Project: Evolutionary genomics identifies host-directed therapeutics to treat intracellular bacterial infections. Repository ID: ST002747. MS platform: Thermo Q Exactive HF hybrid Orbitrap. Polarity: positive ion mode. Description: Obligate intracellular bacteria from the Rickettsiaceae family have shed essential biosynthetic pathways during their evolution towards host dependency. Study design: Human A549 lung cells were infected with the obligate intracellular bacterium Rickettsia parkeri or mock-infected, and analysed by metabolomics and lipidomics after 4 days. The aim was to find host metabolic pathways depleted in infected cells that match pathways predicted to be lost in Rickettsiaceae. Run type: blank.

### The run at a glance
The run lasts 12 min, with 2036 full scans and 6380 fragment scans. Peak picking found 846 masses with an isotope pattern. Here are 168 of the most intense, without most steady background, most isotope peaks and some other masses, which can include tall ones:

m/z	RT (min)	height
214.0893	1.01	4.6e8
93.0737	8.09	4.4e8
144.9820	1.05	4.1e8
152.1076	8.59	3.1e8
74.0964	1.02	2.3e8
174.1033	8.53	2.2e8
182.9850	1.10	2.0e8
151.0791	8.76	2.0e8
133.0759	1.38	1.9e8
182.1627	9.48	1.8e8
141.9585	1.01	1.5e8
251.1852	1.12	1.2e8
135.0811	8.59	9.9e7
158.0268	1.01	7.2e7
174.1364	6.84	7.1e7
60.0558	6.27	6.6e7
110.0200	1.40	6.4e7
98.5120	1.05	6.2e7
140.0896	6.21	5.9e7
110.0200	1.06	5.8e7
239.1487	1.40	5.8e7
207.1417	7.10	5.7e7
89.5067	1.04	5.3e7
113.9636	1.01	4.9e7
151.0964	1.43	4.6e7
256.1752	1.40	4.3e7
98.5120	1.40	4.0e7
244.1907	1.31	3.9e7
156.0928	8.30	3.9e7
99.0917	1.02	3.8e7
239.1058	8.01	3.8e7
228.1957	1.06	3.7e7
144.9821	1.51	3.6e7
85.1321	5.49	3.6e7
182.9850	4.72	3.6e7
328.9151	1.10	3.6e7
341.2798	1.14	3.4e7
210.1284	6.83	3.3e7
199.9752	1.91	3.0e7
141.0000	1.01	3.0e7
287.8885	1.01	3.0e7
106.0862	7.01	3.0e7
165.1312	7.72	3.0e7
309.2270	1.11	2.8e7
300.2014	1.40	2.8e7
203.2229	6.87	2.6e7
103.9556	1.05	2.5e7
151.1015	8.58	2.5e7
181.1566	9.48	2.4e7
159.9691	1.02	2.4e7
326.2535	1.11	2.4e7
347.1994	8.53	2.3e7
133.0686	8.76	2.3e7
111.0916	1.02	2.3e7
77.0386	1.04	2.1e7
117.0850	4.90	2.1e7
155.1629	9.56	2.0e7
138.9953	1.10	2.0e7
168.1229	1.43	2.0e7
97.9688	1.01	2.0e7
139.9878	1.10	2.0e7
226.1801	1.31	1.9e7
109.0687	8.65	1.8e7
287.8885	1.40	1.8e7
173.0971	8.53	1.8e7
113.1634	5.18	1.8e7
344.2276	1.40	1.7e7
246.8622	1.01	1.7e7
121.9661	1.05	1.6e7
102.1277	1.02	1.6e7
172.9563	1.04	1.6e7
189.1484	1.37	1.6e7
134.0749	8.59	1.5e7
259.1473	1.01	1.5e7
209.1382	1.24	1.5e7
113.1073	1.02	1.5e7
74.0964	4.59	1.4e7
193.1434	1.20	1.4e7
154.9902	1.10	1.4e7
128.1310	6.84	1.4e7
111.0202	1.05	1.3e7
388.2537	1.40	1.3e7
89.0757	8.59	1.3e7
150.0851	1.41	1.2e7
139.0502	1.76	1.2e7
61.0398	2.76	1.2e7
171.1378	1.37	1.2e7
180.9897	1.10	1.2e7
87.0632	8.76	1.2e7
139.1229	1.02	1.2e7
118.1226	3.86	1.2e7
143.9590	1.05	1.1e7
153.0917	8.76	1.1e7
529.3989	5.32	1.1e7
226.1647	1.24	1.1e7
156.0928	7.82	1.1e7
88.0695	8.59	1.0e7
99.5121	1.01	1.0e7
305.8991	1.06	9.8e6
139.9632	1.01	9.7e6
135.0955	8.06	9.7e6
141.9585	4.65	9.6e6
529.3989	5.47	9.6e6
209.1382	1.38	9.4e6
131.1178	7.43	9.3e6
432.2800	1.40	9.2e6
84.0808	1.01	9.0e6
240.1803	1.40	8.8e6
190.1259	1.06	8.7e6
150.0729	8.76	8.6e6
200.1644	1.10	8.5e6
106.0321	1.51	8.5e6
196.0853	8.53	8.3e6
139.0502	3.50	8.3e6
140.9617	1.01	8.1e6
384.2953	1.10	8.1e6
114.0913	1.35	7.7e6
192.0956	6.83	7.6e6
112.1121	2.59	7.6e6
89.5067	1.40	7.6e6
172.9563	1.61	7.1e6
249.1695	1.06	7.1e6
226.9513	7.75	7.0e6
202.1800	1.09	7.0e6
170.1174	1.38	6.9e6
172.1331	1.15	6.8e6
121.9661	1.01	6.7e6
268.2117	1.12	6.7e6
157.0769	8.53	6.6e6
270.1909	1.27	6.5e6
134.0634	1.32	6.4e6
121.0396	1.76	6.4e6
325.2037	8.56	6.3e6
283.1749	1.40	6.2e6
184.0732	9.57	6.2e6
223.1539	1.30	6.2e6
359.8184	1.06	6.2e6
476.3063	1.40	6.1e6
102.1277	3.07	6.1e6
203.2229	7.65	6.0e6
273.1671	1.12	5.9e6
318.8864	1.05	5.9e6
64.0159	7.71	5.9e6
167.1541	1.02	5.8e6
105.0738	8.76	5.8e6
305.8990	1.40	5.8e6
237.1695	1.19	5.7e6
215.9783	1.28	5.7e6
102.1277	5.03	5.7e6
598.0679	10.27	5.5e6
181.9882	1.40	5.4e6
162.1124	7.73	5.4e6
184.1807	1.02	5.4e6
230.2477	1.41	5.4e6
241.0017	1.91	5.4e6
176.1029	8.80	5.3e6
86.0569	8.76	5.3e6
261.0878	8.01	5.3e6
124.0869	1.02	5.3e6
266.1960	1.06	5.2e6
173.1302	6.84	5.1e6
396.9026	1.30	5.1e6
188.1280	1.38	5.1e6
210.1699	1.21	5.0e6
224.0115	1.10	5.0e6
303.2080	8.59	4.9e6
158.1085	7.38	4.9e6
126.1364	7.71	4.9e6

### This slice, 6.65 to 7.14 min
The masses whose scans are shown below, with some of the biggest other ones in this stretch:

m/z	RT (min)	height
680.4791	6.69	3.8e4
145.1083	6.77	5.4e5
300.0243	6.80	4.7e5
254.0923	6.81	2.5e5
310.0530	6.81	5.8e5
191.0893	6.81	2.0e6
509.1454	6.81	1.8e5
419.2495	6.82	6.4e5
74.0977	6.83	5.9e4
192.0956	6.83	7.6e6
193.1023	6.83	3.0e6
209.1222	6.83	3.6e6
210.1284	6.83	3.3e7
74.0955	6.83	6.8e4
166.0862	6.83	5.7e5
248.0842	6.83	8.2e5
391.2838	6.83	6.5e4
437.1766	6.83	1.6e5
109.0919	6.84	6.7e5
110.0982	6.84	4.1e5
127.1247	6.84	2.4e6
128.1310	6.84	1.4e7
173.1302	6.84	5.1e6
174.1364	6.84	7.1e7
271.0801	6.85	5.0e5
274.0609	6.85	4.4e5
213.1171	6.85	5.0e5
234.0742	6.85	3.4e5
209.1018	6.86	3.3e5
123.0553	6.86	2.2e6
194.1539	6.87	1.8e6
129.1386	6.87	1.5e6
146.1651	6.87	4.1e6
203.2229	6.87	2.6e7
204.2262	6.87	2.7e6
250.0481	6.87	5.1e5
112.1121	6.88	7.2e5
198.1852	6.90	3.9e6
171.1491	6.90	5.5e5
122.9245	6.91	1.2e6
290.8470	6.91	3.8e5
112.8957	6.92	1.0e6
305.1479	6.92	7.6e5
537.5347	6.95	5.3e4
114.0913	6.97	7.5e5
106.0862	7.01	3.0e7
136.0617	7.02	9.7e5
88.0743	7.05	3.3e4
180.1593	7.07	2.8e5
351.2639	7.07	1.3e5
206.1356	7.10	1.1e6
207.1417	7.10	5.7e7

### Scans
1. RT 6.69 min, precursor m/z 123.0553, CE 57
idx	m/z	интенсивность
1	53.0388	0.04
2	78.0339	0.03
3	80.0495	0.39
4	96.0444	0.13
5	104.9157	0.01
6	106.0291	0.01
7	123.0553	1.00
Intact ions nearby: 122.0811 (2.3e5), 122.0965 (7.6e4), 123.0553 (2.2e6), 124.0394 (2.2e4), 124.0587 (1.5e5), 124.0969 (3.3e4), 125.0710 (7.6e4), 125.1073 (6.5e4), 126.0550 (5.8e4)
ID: Nicotinamide, C6H6N2O, [M+H]+, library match (level 2). SMILES NC(=O)c1cccnc1.
Peaks: 123.0553 C6H7N2O+ (precursor); 106.0291 C6H4NO+ (loss of NH3); 96.0444 C5H6NO+ (loss of HCN); 80.0495 C5H6N+ (loss of HNCO); 78.0339 C5H4N+ (loss of CH3NO); 53.0388 C4H5+ (loss of C2H2N2O)

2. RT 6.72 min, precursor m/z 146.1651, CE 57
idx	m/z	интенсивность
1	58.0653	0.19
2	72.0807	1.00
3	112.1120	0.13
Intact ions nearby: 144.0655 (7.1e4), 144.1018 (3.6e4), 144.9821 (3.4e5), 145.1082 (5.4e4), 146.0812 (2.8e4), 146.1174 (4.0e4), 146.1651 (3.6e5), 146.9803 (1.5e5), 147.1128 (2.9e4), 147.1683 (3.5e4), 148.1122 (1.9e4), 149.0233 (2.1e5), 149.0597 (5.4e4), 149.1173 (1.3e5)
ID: Likely spermidine, NCCCCNCCCN or a close isomer (C7H19N3, [M+H]+). (p = 0.84).
Candidates for C7H19N3 [M+H]+, with the chance of each: 0.45 spermidine, NCCCCNCCCN; 0.55 none of these
Peaks: 72.0807 C4H10N+ (loss of C3H10N2); 58.0653 C3H8N+ (loss of C4H12N2)

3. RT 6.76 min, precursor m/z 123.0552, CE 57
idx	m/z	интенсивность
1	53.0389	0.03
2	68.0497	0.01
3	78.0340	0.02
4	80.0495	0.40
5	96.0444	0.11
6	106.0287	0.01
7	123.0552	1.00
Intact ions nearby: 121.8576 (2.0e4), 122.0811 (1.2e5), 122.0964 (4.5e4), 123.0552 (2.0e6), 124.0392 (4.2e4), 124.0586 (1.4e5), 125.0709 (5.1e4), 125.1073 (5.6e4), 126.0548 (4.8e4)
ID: Level 2: Nicotinamide | C6H6N2O | [M+H]+ | NC(=O)c1cccnc1.
Peaks: 123.0552 C6H7N2O+ (precursor); 106.0287 C6H4NO+ (loss of NH3); 96.0444 C5H6NO+ (loss of HCN); 80.0495 C5H6N+ (loss of HNCO); 78.0340 C5H4N+ (loss of CH3NO); 68.0497 C4H6N+ (loss of C2HNO); 53.0389 C4H5+ (loss of C2H2N2O)

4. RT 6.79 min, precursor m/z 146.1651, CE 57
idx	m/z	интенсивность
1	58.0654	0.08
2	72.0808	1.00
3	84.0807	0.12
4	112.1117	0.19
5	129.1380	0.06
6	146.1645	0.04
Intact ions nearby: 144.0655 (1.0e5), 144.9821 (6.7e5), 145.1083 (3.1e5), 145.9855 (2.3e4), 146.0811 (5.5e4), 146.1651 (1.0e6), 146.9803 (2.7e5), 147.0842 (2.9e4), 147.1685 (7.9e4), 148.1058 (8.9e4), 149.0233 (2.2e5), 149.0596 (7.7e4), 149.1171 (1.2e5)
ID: C7H19N3, seen as [M+H]+. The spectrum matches spermidine, NCCCCNCCCN (MSI level 2).
Peaks: 146.1645 C7H20N3+ (precursor); 129.1380 C7H17N2+ (loss of NH3); 72.0808 C4H10N+ (piece *CCCCN); 58.0654 C3H8N+ (loss of C4H12N2)

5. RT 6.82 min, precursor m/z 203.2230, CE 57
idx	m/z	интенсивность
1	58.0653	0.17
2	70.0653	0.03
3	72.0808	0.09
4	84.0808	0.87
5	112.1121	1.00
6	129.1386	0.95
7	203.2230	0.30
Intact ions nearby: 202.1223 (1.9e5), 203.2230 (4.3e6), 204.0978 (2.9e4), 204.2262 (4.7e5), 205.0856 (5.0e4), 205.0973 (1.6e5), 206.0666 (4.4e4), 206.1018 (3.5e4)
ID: Level 2: Spermine | C10H26N4 | [M+H]+ | NCCCNCCCCNCCCN Isomers are not excluded.
Peaks: 203.2230 C10H27N4+ (precursor); 129.1386 C7H17N2+ (piece *CCCCNCCCN); 84.0808 C5H10N+; 72.0808 C4H10N+; 70.0653 C4H8N+; 58.0653 C3H8N+

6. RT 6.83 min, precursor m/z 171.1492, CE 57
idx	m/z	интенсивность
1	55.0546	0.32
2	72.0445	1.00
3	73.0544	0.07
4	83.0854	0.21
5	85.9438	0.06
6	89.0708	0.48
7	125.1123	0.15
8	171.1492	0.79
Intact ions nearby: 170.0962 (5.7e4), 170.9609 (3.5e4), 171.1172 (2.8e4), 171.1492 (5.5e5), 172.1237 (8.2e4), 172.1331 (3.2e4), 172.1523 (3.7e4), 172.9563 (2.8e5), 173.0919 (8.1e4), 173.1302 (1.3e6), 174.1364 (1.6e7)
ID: Likely formula C9H18N2O ([M+H]+, ion C9H19N2O+). (p = 0.88).
Candidates for C9H18N2O [M+H]+, with the chance of each: 0.27 3-Cyclohexyl-1,1-dimethylurea, CN(C)C(=O)NC1CCCCC1; 0.73 none of these
Peaks: 171.1492 C9H19N2O+ (precursor); 89.0708 C3H9N2O+ (loss of C6H10); 83.0854 C6H11+ (loss of C3H8N2O); 72.0445 C3H6NO+ (loss of C6H13N); 55.0546 C4H7+

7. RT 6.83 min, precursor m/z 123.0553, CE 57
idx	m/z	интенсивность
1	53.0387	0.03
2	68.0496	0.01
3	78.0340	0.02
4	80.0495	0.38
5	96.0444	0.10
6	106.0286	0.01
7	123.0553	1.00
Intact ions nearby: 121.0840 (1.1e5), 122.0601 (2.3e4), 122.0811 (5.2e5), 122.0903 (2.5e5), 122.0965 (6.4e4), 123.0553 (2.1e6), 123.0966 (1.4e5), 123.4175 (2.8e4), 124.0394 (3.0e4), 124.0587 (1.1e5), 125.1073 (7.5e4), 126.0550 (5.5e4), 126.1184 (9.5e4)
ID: [M+H]+, C6H6N2O, NC(=O)c1cccnc1, Nicotinamide [level 2].
Peaks: 123.0553 C6H7N2O+ (precursor); 106.0286 C6H4NO+ (loss of NH3); 96.0444 C5H6NO+ (loss of HCN); 80.0495 C5H6N+ (loss of HNCO); 78.0340 C5H4N+ (loss of CH3NO); 68.0496 C4H6N+ (loss of C2HNO); 53.0387 C4H5+ (loss of C2H2N2O)

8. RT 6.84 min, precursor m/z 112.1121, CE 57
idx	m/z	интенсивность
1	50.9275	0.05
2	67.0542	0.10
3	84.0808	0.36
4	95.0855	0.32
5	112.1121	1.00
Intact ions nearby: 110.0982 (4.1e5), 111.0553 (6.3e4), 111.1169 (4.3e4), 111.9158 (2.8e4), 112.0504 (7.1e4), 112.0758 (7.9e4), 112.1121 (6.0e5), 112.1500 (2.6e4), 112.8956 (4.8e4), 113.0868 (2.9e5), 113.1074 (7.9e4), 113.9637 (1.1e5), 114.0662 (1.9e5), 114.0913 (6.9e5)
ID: Composition C7H14N+; not identified further. Possibly formed in the source. (p = 0.99).
Peaks: 112.1121 C7H14N+ (precursor); 95.0855 C7H11+ (loss of NH3); 84.0808 C5H10N+ (loss of C2H4); 67.0542 C5H7+ (loss of C2H7N)

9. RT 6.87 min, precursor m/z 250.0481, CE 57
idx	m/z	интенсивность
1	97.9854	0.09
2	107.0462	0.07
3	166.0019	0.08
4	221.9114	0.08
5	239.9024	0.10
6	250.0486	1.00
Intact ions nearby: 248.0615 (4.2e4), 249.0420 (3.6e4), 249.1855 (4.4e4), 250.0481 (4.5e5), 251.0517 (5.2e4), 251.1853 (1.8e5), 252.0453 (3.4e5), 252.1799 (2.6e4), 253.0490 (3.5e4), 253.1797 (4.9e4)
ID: Likely inorganic or metal-containing ion. (p = 0.65)

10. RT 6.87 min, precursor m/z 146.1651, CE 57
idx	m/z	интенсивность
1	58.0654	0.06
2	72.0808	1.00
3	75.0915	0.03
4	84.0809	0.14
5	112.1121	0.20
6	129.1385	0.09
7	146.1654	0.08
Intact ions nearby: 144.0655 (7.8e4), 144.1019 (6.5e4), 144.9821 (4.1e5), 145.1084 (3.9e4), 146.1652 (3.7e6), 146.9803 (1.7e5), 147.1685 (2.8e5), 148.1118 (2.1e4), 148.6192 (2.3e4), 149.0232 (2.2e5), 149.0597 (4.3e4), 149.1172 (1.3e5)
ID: Putatively spermidine (C7H19N3, [M+H]+): NCCCCNCCCN.
Peaks: 146.1654 C7H20N3+ (precursor); 129.1385 C7H17N2+ (loss of NH3); 75.0915 C3H11N2+ (loss of C4H9N); 72.0808 C4H10N+ (piece *CCCCN); 58.0654 C3H8N+ (loss of C4H12N2)

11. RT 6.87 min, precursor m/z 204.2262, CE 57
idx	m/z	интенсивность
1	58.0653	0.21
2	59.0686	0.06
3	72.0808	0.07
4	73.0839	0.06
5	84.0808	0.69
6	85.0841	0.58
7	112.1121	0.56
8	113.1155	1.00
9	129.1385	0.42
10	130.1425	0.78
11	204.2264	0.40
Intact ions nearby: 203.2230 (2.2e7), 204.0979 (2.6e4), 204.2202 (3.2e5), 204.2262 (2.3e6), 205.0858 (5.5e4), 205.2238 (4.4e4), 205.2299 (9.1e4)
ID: Composition C10H27N4+; not identified further. The selected precursor is its M+1 isotope peak.

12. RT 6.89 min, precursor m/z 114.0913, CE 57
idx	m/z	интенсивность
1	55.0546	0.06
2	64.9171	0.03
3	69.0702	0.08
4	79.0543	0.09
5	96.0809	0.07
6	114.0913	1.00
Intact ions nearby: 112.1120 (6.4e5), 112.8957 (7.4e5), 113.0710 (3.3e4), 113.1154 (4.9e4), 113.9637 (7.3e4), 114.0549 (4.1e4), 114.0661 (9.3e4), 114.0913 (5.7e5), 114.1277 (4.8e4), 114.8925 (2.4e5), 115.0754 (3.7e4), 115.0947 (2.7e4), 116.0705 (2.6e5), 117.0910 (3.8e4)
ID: Composition C6H12NO+; not identified further. (p = 1.00).
Peaks: 114.0913 C6H12NO+ (precursor); 96.0809 C6H10N+ (loss of H2O); 79.0543 C6H7+ (loss of H2O + NH3); 69.0702 C5H9+ (loss of CH3NO); 55.0546 C4H7+ (loss of C2H5NO)

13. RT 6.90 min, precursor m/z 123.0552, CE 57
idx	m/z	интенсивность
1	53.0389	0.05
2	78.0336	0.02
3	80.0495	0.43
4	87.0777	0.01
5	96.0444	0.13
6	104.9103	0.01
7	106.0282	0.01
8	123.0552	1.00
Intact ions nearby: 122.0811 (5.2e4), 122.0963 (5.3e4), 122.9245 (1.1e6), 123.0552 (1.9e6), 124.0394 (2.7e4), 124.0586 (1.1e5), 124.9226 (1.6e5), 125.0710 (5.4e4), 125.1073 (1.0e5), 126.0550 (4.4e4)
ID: Putatively Nicotinamide (C6H6N2O, [M+H]+): NC(=O)c1cccnc1.
Peaks: 123.0552 C6H7N2O+ (precursor); 106.0282 C6H4NO+ (loss of NH3); 96.0444 C5H6NO+ (loss of HCN); 80.0495 C5H6N+ (loss of HNCO); 78.0336 C5H4N+ (loss of CH3NO); 53.0389 C4H5+ (loss of C2H2N2O)

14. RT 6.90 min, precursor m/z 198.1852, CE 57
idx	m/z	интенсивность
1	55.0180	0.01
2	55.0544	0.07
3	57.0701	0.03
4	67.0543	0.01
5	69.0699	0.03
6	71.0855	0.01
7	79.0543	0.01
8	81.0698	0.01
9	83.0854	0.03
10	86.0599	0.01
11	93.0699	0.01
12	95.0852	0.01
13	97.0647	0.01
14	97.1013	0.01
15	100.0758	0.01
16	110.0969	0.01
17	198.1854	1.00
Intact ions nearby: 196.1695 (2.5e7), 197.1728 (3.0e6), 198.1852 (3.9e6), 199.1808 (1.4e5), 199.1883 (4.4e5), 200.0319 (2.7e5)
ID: Composition C12H24NO+; not identified further. (p = 1.00).
Peaks: 198.1854 C12H24NO+ (precursor); 110.0969 C7H12N+ (loss of C5H12O); 100.0758 C5H10NO+ (loss of C7H14); 97.1013 C7H13+; 97.0647 C6H9O+; 95.0852 C7H11+; 93.0699 C7H9+; 86.0599 C4H8NO+; 83.0854 C6H11+; 81.0698 C6H9+; 79.0543 C6H7+; 71.0855 C5H11+; 69.0699 C5H9+; 67.0543 C5H7+; 57.0701 C4H9+; 55.0544 C4H7+; 55.0180 C3H3O+

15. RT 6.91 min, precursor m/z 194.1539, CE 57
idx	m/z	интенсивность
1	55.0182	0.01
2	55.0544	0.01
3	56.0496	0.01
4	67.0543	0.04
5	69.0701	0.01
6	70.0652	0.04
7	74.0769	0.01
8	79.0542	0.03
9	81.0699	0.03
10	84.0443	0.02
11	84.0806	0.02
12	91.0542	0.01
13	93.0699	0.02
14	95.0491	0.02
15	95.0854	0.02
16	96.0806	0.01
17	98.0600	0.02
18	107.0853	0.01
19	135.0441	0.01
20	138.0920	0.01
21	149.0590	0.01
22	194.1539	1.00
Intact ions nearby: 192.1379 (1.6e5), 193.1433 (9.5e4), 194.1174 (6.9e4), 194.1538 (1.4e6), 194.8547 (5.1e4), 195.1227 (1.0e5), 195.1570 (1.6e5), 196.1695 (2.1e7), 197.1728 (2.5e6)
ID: Likely formula C12H19NO ([M+H]+, ion C12H20NO+). (p = 0.86).
Candidates for C12H19NO [M+H]+, with the chance of each: 0.15 1-azatricyclo[7.3.1.05,13]tridecan-2-one, O=C1CCC2CCCC3CCCN1C32; 0.06 4-methyl-9-azatricyclo[7.3.0.03,5]dodecan-8-one, CC1C2CCC(=O)N3CCCC3CC12; 0.05 C=CCC1CCCC(=O)N2CCCC12; 0.74 none of these
Peaks: 194.1539 C12H20NO+ (precursor); 138.0920 C8H12NO+ (loss of C4H8); 107.0853 C8H11+ (loss of C4H9NO); 98.0600 C5H8NO+ (loss of C7H12); 96.0806 C6H10N+ (loss of C6H10O); 95.0854 C7H11+ (loss of C5H9NO); 95.0491 C6H7O+ (loss of C6H13N); 93.0699 C7H9+; 91.0542 C7H7+; 84.0806 C5H10N+; 84.0443 C4H6NO+; 81.0699 C6H9+; 79.0542 C6H7+; 70.0652 C4H8N+; 69.0701 C5H9+; 67.0543 C5H7+; 56.0496 C3H6N+; 55.0544 C4H7+; 55.0182 C3H3O+

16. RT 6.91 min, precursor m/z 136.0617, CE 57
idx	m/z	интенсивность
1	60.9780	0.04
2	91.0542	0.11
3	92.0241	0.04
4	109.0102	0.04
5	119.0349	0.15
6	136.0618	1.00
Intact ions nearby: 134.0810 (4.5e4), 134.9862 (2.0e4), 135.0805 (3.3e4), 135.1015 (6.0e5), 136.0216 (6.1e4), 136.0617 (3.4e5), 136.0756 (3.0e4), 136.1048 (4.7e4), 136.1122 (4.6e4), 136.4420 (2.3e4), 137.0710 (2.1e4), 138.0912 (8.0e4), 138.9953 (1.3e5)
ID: Composition C5H6N5+; not identified further. (p = 1.00).
Peaks: 136.0618 C5H6N5+ (precursor); 119.0349 C5H3N4+ (loss of NH3); 92.0241 C4H2N3+ (loss of CH4N2)

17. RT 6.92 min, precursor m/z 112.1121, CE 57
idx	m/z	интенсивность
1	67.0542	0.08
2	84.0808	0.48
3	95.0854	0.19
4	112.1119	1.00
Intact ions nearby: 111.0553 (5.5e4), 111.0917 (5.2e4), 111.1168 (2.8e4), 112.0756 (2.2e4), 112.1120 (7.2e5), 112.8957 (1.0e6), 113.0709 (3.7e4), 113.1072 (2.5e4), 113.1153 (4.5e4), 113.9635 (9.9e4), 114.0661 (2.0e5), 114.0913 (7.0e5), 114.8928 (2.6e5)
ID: Composition C7H14N+; not identified further. Possibly formed in the source. (p = 0.99).
Peaks: 112.1119 C7H14N+ (precursor); 95.0854 C7H11+ (loss of NH3); 84.0808 C5H10N+ (loss of C2H4); 67.0542 C5H7+ (loss of C2H7N)

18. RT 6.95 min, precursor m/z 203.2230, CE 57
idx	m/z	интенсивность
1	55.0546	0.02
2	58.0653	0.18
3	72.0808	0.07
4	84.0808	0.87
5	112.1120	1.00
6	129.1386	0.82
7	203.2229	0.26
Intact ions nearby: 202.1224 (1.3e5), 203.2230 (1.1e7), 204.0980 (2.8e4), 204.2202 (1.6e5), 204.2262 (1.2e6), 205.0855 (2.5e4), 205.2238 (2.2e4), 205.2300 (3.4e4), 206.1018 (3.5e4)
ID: C10H26N4, seen as [M+H]+. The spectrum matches Spermine, NCCCNCCCCNCCCN (MSI level 2).
Peaks: 203.2229 C10H27N4+ (precursor); 129.1386 C7H17N2+ (piece *CCCCNCCCN); 84.0808 C5H10N+; 72.0808 C4H10N+; 58.0653 C3H8N+

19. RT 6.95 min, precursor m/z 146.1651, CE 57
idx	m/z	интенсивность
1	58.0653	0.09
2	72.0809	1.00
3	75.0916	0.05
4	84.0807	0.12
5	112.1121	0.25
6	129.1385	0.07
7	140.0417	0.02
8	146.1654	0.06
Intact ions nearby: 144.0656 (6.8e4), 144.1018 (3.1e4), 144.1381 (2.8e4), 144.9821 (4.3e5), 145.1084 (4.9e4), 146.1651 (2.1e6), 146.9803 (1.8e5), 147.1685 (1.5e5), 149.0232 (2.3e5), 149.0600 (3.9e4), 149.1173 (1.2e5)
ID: Level 2: spermidine | C7H19N3 | [M+H]+ | NCCCCNCCCN.
Peaks: 146.1654 C7H20N3+ (precursor); 129.1385 C7H17N2+ (loss of NH3); 75.0916 C3H11N2+ (loss of C4H9N); 72.0809 C4H10N+ (piece *CCCCN); 58.0653 C3H8N+ (loss of C4H12N2)

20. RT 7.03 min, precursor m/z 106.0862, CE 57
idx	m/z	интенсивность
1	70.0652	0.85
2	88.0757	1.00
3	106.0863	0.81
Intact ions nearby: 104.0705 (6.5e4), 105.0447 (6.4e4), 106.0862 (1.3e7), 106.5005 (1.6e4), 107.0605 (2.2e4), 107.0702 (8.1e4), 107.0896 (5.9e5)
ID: Composition C4H12NO2+; not identified further. (p = 0.99).
Candidates for C4H11NO2 [M+H]+, with the chance of each: 0.14 Diethanolamine, OCCNCCO; 0.07 1-[hydroxy(methyl)amino]propan-2-ol, CC(O)CN(C)O; 0.05 1-aminobutane-1,3-diol, CC(O)CC(N)O; 0.04 1-(methylamino)propane-2,2-diol, CNCC(C)(O)O; 0.70 none of these
Peaks: 106.0863 C4H12NO2+ (precursor); 88.0757 C4H10NO+ (loss of H2O); 70.0652 C4H8N+ (loss of 2 H2O)

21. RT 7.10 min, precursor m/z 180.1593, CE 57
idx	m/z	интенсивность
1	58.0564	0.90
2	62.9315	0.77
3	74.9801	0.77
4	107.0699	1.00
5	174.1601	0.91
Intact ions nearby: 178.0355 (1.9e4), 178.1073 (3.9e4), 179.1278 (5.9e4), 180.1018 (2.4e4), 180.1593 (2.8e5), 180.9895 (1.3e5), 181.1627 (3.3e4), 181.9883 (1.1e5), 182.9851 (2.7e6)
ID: Best ion formula, uncertain: C8H22NO3+. Much of the strong signal is not assigned to this ion.

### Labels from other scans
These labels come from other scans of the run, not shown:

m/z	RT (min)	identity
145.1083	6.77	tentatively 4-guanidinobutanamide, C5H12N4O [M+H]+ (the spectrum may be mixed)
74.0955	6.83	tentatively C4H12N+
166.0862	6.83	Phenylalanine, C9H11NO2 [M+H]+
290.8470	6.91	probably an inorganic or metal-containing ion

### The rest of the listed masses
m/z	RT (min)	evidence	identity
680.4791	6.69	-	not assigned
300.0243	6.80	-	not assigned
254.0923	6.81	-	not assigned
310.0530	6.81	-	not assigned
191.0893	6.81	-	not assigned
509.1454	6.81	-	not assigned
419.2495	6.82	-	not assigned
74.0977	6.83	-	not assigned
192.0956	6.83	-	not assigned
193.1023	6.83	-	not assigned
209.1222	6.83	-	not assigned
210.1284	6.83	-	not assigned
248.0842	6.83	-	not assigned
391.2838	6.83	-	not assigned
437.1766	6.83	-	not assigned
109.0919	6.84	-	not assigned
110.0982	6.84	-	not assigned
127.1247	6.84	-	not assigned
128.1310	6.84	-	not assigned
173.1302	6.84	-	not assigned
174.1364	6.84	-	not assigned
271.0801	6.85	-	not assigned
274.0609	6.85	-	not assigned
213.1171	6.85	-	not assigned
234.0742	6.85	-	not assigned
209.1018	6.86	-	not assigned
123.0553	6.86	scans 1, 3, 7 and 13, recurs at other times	putatively Nicotinamide, C6H6N2O [M+H]+ (perhaps background, or a peak's tail)
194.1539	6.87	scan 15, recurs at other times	probably C12H19NO [M+H]+ (perhaps background, or a peak's tail)
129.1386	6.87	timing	probably an in-source fragment of the molecule that gives 203.2229 (putatively Spermine)
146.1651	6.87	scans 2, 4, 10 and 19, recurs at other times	likely spermidine or an isomer, C7H19N3 [M+H]+ (perhaps background, or a peak's tail)
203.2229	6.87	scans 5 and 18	putatively Spermine, C10H26N4 [M+H]+
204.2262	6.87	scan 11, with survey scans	probably an isotope peak of 203.2229
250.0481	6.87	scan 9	probably an inorganic or metal-containing ion
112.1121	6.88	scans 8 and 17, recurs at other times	C7H14N+ (perhaps background, or a peak's tail)
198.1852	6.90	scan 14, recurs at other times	C12H24NO+ (perhaps background, or a peak's tail)
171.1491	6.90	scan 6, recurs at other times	probably C9H18N2O [M+H]+ (perhaps background, or a peak's tail)
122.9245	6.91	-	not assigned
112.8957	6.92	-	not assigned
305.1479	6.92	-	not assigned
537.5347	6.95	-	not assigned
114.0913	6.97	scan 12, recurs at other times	C6H12NO+ (perhaps background, or a peak's tail)
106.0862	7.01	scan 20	C4H12NO2+
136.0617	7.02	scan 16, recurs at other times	C5H6N5+ (perhaps background, or a peak's tail)
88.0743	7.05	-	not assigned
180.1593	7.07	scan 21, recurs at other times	tentatively C8H22NO3+ (the spectrum may be mixed) (perhaps background, or a peak's tail)
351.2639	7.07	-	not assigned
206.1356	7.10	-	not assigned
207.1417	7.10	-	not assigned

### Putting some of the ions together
- At 6.87 min, 2 masses probably come from one molecule, putatively Spermine (C10H26N4): 203.2229 [M+H]+ and 129.1386 fragment.